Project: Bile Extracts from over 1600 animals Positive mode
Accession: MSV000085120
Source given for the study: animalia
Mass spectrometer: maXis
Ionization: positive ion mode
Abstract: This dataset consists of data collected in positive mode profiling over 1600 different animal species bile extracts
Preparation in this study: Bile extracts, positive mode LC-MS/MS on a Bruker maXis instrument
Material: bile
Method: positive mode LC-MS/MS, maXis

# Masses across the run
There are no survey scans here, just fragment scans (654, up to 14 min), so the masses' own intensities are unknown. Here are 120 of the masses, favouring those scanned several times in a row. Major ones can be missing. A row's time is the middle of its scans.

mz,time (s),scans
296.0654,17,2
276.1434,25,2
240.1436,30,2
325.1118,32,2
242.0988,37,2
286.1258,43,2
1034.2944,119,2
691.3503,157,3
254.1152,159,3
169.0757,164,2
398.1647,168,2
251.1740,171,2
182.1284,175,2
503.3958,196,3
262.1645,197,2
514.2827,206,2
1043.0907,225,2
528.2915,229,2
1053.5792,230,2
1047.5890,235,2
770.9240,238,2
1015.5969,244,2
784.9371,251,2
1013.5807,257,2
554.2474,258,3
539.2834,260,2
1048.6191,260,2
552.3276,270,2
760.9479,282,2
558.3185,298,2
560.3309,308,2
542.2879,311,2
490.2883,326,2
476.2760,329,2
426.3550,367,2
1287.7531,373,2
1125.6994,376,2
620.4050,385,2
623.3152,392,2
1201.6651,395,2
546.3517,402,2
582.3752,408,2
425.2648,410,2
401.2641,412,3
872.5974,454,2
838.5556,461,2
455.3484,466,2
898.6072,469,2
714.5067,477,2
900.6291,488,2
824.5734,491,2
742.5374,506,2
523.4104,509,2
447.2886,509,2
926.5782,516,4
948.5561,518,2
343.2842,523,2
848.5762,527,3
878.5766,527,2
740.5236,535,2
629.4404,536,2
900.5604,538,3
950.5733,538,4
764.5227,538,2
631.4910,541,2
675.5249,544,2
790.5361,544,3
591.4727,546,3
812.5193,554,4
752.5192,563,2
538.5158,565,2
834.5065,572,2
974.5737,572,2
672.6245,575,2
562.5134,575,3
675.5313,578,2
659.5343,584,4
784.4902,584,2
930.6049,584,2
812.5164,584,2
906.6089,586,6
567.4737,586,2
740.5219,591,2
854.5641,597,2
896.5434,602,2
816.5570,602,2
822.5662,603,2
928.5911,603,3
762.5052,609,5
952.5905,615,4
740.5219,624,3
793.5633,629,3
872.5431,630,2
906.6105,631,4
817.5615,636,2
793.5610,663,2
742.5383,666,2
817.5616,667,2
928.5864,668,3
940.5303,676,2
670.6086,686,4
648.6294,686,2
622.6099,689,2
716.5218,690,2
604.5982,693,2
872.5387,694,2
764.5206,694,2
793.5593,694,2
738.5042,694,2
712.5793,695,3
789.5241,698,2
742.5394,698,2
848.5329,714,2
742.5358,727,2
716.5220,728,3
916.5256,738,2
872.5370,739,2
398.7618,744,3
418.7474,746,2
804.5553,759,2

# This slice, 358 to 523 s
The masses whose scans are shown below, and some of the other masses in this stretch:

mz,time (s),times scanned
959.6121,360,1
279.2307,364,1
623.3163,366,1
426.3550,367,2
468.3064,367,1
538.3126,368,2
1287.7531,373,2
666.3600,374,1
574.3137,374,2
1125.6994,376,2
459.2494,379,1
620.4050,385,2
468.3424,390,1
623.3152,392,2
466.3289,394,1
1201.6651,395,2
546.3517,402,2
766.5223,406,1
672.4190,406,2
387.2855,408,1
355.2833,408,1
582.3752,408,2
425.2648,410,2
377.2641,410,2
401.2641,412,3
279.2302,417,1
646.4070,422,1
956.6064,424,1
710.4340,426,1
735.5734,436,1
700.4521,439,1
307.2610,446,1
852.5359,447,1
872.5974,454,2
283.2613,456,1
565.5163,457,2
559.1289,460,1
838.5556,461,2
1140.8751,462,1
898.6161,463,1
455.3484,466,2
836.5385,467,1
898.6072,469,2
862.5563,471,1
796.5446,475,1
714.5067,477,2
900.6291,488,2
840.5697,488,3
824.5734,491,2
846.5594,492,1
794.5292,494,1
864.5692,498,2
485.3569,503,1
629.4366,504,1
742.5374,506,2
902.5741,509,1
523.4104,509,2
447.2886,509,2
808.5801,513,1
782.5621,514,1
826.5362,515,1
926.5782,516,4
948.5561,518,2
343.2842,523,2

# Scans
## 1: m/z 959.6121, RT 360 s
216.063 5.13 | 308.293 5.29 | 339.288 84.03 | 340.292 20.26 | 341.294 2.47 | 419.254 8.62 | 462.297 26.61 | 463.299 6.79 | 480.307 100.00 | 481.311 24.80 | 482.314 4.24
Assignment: Composition C46H93N2O14P2+; not identified further. Estimated probability 0.97. Class: Glycerophospholipids.
Peaks: 308.293 C20H38NO+; 339.288 C21H39O3+

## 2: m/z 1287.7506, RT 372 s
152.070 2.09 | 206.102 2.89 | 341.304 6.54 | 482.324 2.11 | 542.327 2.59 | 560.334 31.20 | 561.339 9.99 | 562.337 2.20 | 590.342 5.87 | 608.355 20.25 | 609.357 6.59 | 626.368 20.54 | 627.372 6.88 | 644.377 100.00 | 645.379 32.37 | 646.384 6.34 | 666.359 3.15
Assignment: Best ion formula, uncertain: C58H117N2O24P2+. Another ion of the same compound would help confirm this. Some main peaks are unassigned, so the spectrum may be mixed.

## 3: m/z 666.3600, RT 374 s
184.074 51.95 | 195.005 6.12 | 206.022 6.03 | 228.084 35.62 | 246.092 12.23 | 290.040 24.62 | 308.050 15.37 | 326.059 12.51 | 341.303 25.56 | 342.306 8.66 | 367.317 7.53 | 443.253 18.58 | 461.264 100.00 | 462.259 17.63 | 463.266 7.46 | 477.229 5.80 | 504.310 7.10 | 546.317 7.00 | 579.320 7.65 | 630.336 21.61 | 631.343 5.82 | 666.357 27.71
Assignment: Likely formula C29H58NO12P ([M+Na]+, ion C29H58NNaO12P+). Estimated probability 0.95. Class: Glycerophospholipids.
Ranked candidates for C29H58NO12P [M+Na]+: 11% CCCCCCCCCCCCCCCCCC(=O)OCC(O)COP(=O)(O)OCCNCC1(O)OCC(O)C(O)C1O; 5% CCCCCCCCCCCCCCCCCC(=O)OCC(O)COP(=O)(O)OCCNC1OC(CO)C(O)C(O)C1O (in silico); 4% CCCCCCCCCCCCCCCCCC(=O)OC(CO)COP(=O)(O)OCCNCC1(O)OCC(O)C(O)C1O; 80% something else
Peaks: 341.303 C21H41O3+; 443.253 C21H41NaO6P+; 666.357 precursor

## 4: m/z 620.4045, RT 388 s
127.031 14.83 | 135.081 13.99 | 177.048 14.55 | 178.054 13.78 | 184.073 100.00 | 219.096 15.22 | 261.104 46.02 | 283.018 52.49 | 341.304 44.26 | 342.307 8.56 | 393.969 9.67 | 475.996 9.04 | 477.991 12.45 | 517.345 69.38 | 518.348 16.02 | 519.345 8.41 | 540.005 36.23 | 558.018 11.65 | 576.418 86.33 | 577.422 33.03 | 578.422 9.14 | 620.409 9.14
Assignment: Mass differences fit CO2 to 576.418. Small ions: 135.081 C9H11O+.

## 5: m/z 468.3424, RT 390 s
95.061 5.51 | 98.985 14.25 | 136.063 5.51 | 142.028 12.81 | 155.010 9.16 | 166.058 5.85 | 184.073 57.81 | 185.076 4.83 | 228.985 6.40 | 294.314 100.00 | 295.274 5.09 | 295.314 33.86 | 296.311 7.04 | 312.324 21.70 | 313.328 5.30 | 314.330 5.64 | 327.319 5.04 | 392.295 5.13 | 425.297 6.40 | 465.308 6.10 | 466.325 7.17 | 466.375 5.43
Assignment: Composition C23H51NO6P+; not identified further. Estimated probability 0.95.
Peaks: 98.985 H4O4P+; 155.010 C3H8O5P+; 294.314 C20H40N+; 312.324 C20H42NO+

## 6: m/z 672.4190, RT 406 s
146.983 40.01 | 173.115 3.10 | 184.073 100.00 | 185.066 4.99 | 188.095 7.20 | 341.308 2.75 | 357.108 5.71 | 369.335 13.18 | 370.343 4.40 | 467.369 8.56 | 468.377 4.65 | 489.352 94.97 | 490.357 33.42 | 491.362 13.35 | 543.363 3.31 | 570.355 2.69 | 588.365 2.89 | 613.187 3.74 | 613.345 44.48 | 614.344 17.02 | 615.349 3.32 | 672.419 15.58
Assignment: Composition C33H64NNaO9P+; not identified further. Estimated probability 0.99. Class: Glycerophospholipids.
Peaks: 146.983 C4H4O4P+; 369.335 C23H45O3+; 613.345 C30H55NaO9P+ (loss of C3H9N); 614.344 C29H54NNaO9P+ (loss of C4H10); 672.419 precursor

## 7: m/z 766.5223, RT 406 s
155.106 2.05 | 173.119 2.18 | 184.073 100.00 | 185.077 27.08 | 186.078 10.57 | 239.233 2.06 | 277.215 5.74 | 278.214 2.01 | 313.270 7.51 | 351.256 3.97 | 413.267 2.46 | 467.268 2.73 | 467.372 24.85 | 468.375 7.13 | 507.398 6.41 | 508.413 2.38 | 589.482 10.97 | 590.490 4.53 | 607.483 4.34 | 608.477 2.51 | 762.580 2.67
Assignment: A weak lead: PE 34:1;O3, C39H76NO11P, [M+H]+. Estimated probability 0.51.
Peaks: 277.215 C18H29O2+; 313.270 C19H37O3+; 467.372 C28H51O5+; 507.398 C31H55O5+; 589.482 C37H65O5+; 590.490 C33H69NO5P+; 607.483 C37H68O4P+

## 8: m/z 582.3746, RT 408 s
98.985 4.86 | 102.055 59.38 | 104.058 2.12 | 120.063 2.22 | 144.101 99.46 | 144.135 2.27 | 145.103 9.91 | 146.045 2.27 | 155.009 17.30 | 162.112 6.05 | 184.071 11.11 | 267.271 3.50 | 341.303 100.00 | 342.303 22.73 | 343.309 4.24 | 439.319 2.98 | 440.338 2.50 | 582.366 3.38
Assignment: Likely the lipid LPS 22:0 (C28H56NO9P, [M+H]+). Estimated probability 0.78.
Peaks: 98.985 H4O4P+; 102.055 C4H8NO2+; 144.101 C7H14NO2+; 155.009 C3H8O5P+; 162.112 C7H16NO3+; 341.303 C21H41O3+

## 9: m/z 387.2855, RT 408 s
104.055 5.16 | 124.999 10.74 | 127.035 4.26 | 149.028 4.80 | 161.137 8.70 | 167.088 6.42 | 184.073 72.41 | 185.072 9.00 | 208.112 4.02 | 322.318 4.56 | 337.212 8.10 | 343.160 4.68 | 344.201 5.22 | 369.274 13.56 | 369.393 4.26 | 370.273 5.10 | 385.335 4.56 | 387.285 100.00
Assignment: Mass differences fit H2O to 369.274. Formula candidates: C20H39N2O5+ 0.43.

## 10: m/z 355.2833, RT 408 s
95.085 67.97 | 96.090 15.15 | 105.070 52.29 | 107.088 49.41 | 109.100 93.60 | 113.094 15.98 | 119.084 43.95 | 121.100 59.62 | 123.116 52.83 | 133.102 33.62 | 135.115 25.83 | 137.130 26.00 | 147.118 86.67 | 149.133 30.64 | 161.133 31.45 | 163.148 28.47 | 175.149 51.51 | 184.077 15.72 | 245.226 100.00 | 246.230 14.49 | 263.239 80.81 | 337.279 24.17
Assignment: Likely formula C21H38O4 ([M+H]+, ion C21H39O4+). Estimated probability 0.97. Class: Fatty Acyls.
Peaks: 95.085 C7H11+; 105.070 C8H9+; 109.100 C8H13+; 113.094 C7H13O+; 119.084 C9H11+; 121.100 C9H13+; 123.116 C9H15+; 135.115 C10H15+; 137.130 C10H17+; 149.133 C11H17+; 163.148 C12H19+; 175.149 C13H19+; 245.226 C18H29+

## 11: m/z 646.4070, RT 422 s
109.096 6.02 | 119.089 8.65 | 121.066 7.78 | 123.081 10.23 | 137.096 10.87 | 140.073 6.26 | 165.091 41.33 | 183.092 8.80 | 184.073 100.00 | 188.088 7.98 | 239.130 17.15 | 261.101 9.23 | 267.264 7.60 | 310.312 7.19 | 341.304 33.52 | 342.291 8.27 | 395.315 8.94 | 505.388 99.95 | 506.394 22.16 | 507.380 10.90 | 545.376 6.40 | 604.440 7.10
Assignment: Composition C33H61NO9P+; not identified further. Estimated probability 0.93. Class: Glycerophospholipids.
Peaks: 123.081 C8H11O+; 137.096 C9H13O+; 165.091 C10H13O2+; 310.312 C20H40NO+; 341.304 C21H41O3+; 395.315 C24H43O4+; 505.388 C31H53O5+; 507.380 C27H56O6P+

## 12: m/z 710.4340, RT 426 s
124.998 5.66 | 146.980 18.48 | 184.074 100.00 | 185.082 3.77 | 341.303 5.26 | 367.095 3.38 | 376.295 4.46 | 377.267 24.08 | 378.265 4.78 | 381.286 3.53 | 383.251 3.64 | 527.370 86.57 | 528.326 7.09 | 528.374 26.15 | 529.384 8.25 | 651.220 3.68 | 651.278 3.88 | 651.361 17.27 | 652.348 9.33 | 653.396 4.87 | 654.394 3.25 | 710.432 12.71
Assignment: Best ion formula, uncertain: C33H65N3O11P+. Estimated probability 0.56.
Ranked candidates for C33H64N3O11P [M+H]+: 34% CCCCCCCCCCCCCCCCC(=O)OCC(COP(=O)([O-])OCC[N+](C)(C)C)OC(=O)CNCCNC(=O)CCC(=O)O; 66% something else
Peaks: 651.361 C30H56N2O11P+ (loss of C3H9N); 652.348 C29H55N3O11P+ (loss of C4H10); 653.396 C32H62O11P+ (loss of CH3N3); 710.432 precursor

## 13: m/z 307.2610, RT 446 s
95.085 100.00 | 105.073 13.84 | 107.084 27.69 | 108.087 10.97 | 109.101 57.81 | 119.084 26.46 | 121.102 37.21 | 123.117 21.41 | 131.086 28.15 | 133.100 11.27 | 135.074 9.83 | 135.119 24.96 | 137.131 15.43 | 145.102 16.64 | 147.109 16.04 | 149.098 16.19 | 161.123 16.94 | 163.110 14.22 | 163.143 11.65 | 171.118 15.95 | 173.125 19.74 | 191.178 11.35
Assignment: Composition C20H35O2+; not identified further. Estimated probability 0.97.
Peaks: 95.085 C7H11+; 107.084 C8H11+; 109.101 C8H13+; 119.084 C9H11+; 121.102 C9H13+; 123.117 C9H15+; 131.086 C10H11+; 133.100 C10H13+; 137.131 C10H17+; 145.102 C11H13+; 163.110 C11H15O+; 191.178 C14H23+

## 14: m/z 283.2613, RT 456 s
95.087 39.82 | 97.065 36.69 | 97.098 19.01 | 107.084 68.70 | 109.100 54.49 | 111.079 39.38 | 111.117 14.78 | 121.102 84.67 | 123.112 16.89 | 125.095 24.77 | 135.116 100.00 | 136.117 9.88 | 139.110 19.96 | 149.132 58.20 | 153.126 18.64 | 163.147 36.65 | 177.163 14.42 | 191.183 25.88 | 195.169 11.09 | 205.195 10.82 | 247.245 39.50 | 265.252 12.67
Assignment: Likely formula C18H34O2 ([M+H]+, ion C18H35O2+). Estimated probability 0.91.
Peaks: 97.065 C6H9O+; 107.084 C8H11+; 109.100 C8H13+; 111.079 C7H11O+; 111.117 C8H15+; 121.102 C9H13+; 125.095 C8H13O+; 135.116 C10H15+; 139.110 C9H15O+; 149.132 C11H17+; 153.126 C10H17O+; 205.195 C15H25+; 265.252 C18H33O+ (loss of H2O)

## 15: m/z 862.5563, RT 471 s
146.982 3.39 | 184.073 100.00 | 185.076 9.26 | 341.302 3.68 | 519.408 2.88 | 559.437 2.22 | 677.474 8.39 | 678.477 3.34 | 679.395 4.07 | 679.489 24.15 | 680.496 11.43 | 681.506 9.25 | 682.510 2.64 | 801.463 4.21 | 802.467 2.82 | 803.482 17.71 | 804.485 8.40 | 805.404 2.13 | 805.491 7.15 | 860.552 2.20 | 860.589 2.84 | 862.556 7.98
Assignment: Best ion formula, uncertain: C46H82NNaO10P+. Another ion of the same compound would help confirm this. Estimated probability 0.79.
Peaks: 803.482 C43H73NaO10P+ (loss of C3H9N); 805.491 C43H75NaO10P+ (loss of C3H7N); 862.556 precursor

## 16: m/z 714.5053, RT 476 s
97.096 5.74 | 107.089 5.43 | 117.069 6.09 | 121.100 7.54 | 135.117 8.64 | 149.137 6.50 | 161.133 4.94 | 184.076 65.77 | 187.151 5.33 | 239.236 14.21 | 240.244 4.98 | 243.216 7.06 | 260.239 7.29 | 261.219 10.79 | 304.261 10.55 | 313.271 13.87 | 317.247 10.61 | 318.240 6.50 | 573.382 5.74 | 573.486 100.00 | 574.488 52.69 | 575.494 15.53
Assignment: Composition C39H73NO8P+; not identified further. Estimated probability 1.00. Class: Glycerophospholipids.
Peaks: 117.069 C9H9+; 121.100 C9H13+; 135.117 C10H15+; 239.236 C16H31O+; 261.219 C18H29O+; 304.261 C20H34NO+; 313.271 C19H37O3+; 317.247 C21H33O2+; 318.240 C20H32NO2+; 573.486 C37H65O4+; 574.488 C33H69NO4P+

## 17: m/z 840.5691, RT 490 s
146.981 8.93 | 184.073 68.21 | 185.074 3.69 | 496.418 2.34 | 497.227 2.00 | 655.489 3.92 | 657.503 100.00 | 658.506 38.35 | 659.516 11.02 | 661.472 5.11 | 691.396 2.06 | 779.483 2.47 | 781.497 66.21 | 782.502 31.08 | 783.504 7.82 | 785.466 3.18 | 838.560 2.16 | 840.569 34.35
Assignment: Likely formula C44H84NO10P ([M+Na]+, ion C44H84NNaO10P+). Estimated probability 0.93. Class: Glycerophospholipids.
Peaks: 146.981 C2H5NaO4P+; 781.497 C41H75NaO10P+ (loss of C3H9N); 840.569 precursor

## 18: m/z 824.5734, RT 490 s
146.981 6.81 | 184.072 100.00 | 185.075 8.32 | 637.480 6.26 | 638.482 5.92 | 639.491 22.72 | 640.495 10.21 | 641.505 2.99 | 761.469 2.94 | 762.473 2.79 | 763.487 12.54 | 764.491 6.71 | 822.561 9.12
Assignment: Likely the lipid PC 38:5;O (C46H82NO9P, [M+H]+). Estimated probability 0.78.
Peaks: 637.480 C34H70O8P+

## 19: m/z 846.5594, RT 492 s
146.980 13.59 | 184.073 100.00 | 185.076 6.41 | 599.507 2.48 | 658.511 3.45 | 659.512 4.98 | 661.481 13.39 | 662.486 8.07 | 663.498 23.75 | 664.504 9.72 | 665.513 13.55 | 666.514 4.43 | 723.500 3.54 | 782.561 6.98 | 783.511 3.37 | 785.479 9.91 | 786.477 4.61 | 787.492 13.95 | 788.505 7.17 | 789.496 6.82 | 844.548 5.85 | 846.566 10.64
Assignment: Appears at about the same time as scan 18, and together they fit one molecule, C46H82NO9P, as [M+H]+ there and [M+Na]+ here. The ion is then C46H82NNaO9P+.
Peaks: 146.980 C2H5NaO4P+; 787.492 C43H73NaO9P+ (loss of C3H9N); 789.496 C43H75NaO9P+ (loss of C3H7N); 846.566 precursor

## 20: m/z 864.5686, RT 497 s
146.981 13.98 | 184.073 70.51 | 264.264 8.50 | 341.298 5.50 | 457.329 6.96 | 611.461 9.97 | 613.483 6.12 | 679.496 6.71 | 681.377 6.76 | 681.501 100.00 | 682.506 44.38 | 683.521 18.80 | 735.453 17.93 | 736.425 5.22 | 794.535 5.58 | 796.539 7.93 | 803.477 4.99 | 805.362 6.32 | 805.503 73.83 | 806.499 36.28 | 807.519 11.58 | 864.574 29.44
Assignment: Likely formula C46H84NO10P ([M+Na]+, ion C46H84NNaO10P+). Estimated probability 0.73. Class: Glycerophospholipids.
Peaks: 146.981 C2H5NaO4P+; 264.264 C16H35NNa+; 681.377 C34H59NaO10P+; 735.453 C39H69NaO9P+; 794.535 C44H77NO9P+; 805.503 C43H75NaO10P+ (loss of C3H9N); 864.574 precursor

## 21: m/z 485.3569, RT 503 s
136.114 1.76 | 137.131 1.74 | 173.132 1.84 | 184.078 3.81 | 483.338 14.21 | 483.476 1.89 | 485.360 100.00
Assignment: Best ion formula, uncertain: C29H50NaO4+. Another ion of the same compound would help confirm this.

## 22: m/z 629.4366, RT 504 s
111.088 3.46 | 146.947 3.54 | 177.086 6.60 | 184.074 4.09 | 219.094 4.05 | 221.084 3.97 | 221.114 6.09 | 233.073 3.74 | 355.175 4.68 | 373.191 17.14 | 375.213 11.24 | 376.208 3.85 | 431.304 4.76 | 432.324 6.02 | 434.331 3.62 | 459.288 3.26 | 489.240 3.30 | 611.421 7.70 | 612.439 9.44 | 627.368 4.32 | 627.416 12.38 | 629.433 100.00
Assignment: Best ion formula, uncertain: C36H62NaO7+.

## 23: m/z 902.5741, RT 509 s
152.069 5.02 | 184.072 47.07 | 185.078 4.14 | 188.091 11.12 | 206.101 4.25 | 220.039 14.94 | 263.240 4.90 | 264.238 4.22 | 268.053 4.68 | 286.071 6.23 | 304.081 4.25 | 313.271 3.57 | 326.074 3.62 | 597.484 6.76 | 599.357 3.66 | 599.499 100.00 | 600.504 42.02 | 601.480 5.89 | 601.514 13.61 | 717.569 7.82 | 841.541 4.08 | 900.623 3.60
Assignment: [M+H]+ of C47H84NO13P; a weak lead is CCCCCC=CCC=CCC=CCC=CCCCC(=O)OC(COC(=O)CCCCCCCCCCCCCCC)COP(=O)(O)OCCNCC1(O)OCC(O)C(O)C1O or something close to it. Estimated probability 0.54.
Peaks: 152.069 C8H10NO2+; 188.091 C8H14NO4+; 206.101 C8H16NO5+; 286.071 C15H12NO5+; 599.499 C39H67O4+; 601.480 C38H65O5+; 717.569 C44H77O7+

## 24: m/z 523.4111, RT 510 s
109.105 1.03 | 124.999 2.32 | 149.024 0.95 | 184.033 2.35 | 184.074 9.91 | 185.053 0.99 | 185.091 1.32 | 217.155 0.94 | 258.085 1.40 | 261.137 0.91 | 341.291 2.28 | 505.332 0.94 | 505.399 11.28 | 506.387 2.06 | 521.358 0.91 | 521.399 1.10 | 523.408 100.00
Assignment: Mass differences fit NH3 to 506.387, H2O to 505.399.

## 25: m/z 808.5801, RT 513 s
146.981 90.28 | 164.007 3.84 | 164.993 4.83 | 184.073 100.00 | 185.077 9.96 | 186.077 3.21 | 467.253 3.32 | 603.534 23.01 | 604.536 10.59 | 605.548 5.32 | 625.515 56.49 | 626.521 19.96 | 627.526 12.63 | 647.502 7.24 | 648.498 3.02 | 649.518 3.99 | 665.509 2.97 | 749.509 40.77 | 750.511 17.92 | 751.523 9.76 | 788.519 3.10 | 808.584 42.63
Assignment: Likely the lipid PC 38:5 (C46H82NO8P, [M+H]+). This scan alone may not settle the call. Estimated probability 0.71.
Peaks: 164.993 C4H6O5P+; 603.534 C39H71O4+; 605.548 C39H73O4+; 749.509 C43H74O8P+ (loss of C3H9N); 751.523 C43H76O8P+ (loss of C3H7N); 808.584 precursor

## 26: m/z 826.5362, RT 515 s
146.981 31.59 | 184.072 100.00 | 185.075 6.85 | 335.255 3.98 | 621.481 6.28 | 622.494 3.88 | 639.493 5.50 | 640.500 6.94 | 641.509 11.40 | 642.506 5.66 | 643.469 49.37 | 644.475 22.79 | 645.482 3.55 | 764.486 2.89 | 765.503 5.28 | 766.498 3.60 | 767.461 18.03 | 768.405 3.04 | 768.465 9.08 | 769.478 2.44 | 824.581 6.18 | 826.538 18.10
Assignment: A weak lead: PC 40:9;O, C48H78NO9P, [M+H-H2O]+. This scan alone may not settle the call. Estimated probability 0.64.
Peaks: 767.461 C45H68O8P+ (loss of C3H9N); 826.538 precursor

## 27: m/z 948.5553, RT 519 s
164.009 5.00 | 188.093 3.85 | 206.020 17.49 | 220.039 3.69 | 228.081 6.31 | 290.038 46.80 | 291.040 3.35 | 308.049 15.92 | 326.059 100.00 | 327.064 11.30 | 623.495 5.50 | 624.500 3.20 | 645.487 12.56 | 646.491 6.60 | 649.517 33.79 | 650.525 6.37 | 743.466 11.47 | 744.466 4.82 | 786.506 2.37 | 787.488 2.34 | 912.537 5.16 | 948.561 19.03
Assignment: [M+Na]+ of C49H84NO13P; a weak lead is CCC=CCC=CCC=CCC=CCC=CCC=CCCC(=O)OC(COC(=O)CCCCCCCCCCCCCCC)COP(=O)(O)OCCNCC1(O)OCC(O)C(O)C1O or something close to it. Estimated probability 0.51. Class: Glycerophospholipids.
Ranked candidates for C49H84NO13P [M+Na]+: 46% CCC=CCC=CCC=CCC=CCC=CCC=CCCC(=O)OC(COC(=O)CCCCCCCCCCCCCCC)COP(=O)(O)OCCNCC1(O)OCC(O)C(O)C1O; 7% CCCCCC=CCC=CCC=CCC=CCCCC(=O)OC(COC(=O)CCCCCCCC=CCC=CCCCCC)COP(=O)(O)OCCNCC1(O)OCC(O)C(O)C1O; 47% something else
Peaks: 228.081 C17H10N+; 290.038 C8H14NNaO7P+

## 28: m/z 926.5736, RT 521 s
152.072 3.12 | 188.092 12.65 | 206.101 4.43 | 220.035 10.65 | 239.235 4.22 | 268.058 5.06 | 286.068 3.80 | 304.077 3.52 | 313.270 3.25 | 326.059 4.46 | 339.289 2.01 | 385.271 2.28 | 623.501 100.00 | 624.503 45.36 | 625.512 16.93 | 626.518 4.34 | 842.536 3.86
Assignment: Comes out with scan 27, and the two masses fit one molecule, C49H84NO13P, as [M+Na]+ there and [M+H]+ here. [M+H]+ of C49H84NO13P; a weak lead is CCC=CCC=CCC=CCC=CCC=CCC=CCCC(=O)OC(COC(=O)CCCCCCCCCCCCCCC)COP(=O)(O)OCCNCC1(O)OCC(O)C(O)C1O or something close to it. Estimated probability 0.56.
Peaks: 188.092 C8H14NO4+; 206.101 C8H16NO5+; 220.035 C7H11NO5P+; 239.235 C16H31O+

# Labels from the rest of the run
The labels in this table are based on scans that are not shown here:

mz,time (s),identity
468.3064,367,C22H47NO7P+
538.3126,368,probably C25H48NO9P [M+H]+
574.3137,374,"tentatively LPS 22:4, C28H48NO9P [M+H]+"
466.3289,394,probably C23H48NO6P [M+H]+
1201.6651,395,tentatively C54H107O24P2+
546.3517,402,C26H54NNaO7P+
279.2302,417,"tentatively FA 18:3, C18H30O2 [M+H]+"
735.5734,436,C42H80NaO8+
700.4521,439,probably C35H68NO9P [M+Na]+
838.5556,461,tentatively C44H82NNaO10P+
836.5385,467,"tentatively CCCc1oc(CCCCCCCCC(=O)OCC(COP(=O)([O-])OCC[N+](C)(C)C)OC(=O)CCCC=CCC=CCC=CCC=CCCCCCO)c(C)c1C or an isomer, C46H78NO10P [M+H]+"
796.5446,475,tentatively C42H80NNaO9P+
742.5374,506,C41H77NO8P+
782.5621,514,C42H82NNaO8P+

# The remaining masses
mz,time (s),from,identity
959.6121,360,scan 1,C46H93N2O14P2+
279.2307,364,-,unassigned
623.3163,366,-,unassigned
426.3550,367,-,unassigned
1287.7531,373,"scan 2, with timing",probably [2M+H]+ of the molecule that gives 666.3600 (C29H58NO12P)
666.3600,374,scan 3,probably C29H58NO12P [M+Na]+
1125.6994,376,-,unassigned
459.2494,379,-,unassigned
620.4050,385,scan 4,unassigned
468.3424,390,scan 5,C23H51NO6P+
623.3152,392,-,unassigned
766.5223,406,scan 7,"tentatively PE 34:1;O3, C39H76NO11P [M+H]+"
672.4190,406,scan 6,C33H64NNaO9P+
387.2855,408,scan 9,unassigned
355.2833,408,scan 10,probably C21H38O4 [M+H]+
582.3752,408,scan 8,"likely LPS 22:0, C28H56NO9P [M+H]+"
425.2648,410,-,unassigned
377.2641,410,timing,probably [M+Na]+ of the molecule that gives 355.2833 (C21H38O4)
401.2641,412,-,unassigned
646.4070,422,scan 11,C33H61NO9P+
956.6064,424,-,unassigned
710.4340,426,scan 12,tentatively C33H65N3O11P+
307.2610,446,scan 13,C20H35O2+
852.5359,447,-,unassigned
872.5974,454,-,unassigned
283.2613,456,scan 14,probably C18H34O2 [M+H]+
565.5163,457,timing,probably [2M+H]+ of the molecule that gives 283.2613 (C18H34O2)
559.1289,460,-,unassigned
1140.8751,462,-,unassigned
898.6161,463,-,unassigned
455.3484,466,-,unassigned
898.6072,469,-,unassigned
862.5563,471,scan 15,tentatively C46H82NNaO10P+
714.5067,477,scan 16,C39H73NO8P+
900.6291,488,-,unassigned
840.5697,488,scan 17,probably C44H84NO10P [M+Na]+
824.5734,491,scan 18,"likely PC 38:5;O, C46H82NO9P [M+H]+"
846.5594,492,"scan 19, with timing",probably [M+Na]+ of the molecule that gives 824.5734 (likely PC 38:5;O)
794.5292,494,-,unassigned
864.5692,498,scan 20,probably C46H84NO10P [M+Na]+
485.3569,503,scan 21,tentatively C29H50NaO4+
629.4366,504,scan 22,tentatively C36H62NaO7+
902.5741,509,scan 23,"tentatively CCCCCC=CCC=CCC=CCC=CCCCC(=O)OC(COC(=O)CCCCCCCCCCCCCCC)COP(=O)(O)OCCNCC1(O)OCC(O)C(O)C1O or an isomer, C47H84NO13P [M+H]+"
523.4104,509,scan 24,unassigned
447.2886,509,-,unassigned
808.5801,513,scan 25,"likely PC 38:5, C46H82NO8P [M+H]+"
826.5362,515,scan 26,"tentatively PC 40:9;O, C48H78NO9P [M+H-H2O]+"
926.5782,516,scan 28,"tentatively CCC=CCC=CCC=CCC=CCC=CCC=CCCC(=O)OC(COC(=O)CCCCCCCCCCCCCCC)COP(=O)(O)OCCNCC1(O)OCC(O)C(O)C1O or an isomer, C49H84NO13P [M+H]+"
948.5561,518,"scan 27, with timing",probably [M+Na]+ of the molecule that gives 926.5782 (C49H84NO13P)
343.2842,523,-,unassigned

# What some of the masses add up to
- At 374 s, 2 masses probably come from one molecule, C29H58NO12P: 666.3600 [M+Na]+ and 1287.7531 [2M+H]+.
- At 408 s, 2 masses probably come from one molecule, C21H38O4: 355.2833 [M+H]+ and 377.2641 [M+Na]+.
- At 456 s, 2 masses probably come from one molecule, C18H34O2: 283.2613 [M+H]+ and 565.5163 [2M+H]+.
- At 491 s, 2 masses probably come from one molecule, likely PC 38:5;O (C46H82NO9P): 824.5734 [M+H]+ and 846.5594 [M+Na]+.
- At 516 s, 2 masses probably come from one molecule, tentatively CCC=CCC=CCC=CCC=CCC=CCC=CCCC(=O)OC(COC(=O)CCCCCCCCCCCCCCC)COP(=O)(O)OCCNCC1(O)OCC(O)C(O)C1O or an isomer (C49H84NO13P): 926.5782 [M+H]+ and 948.5561 [M+Na]+.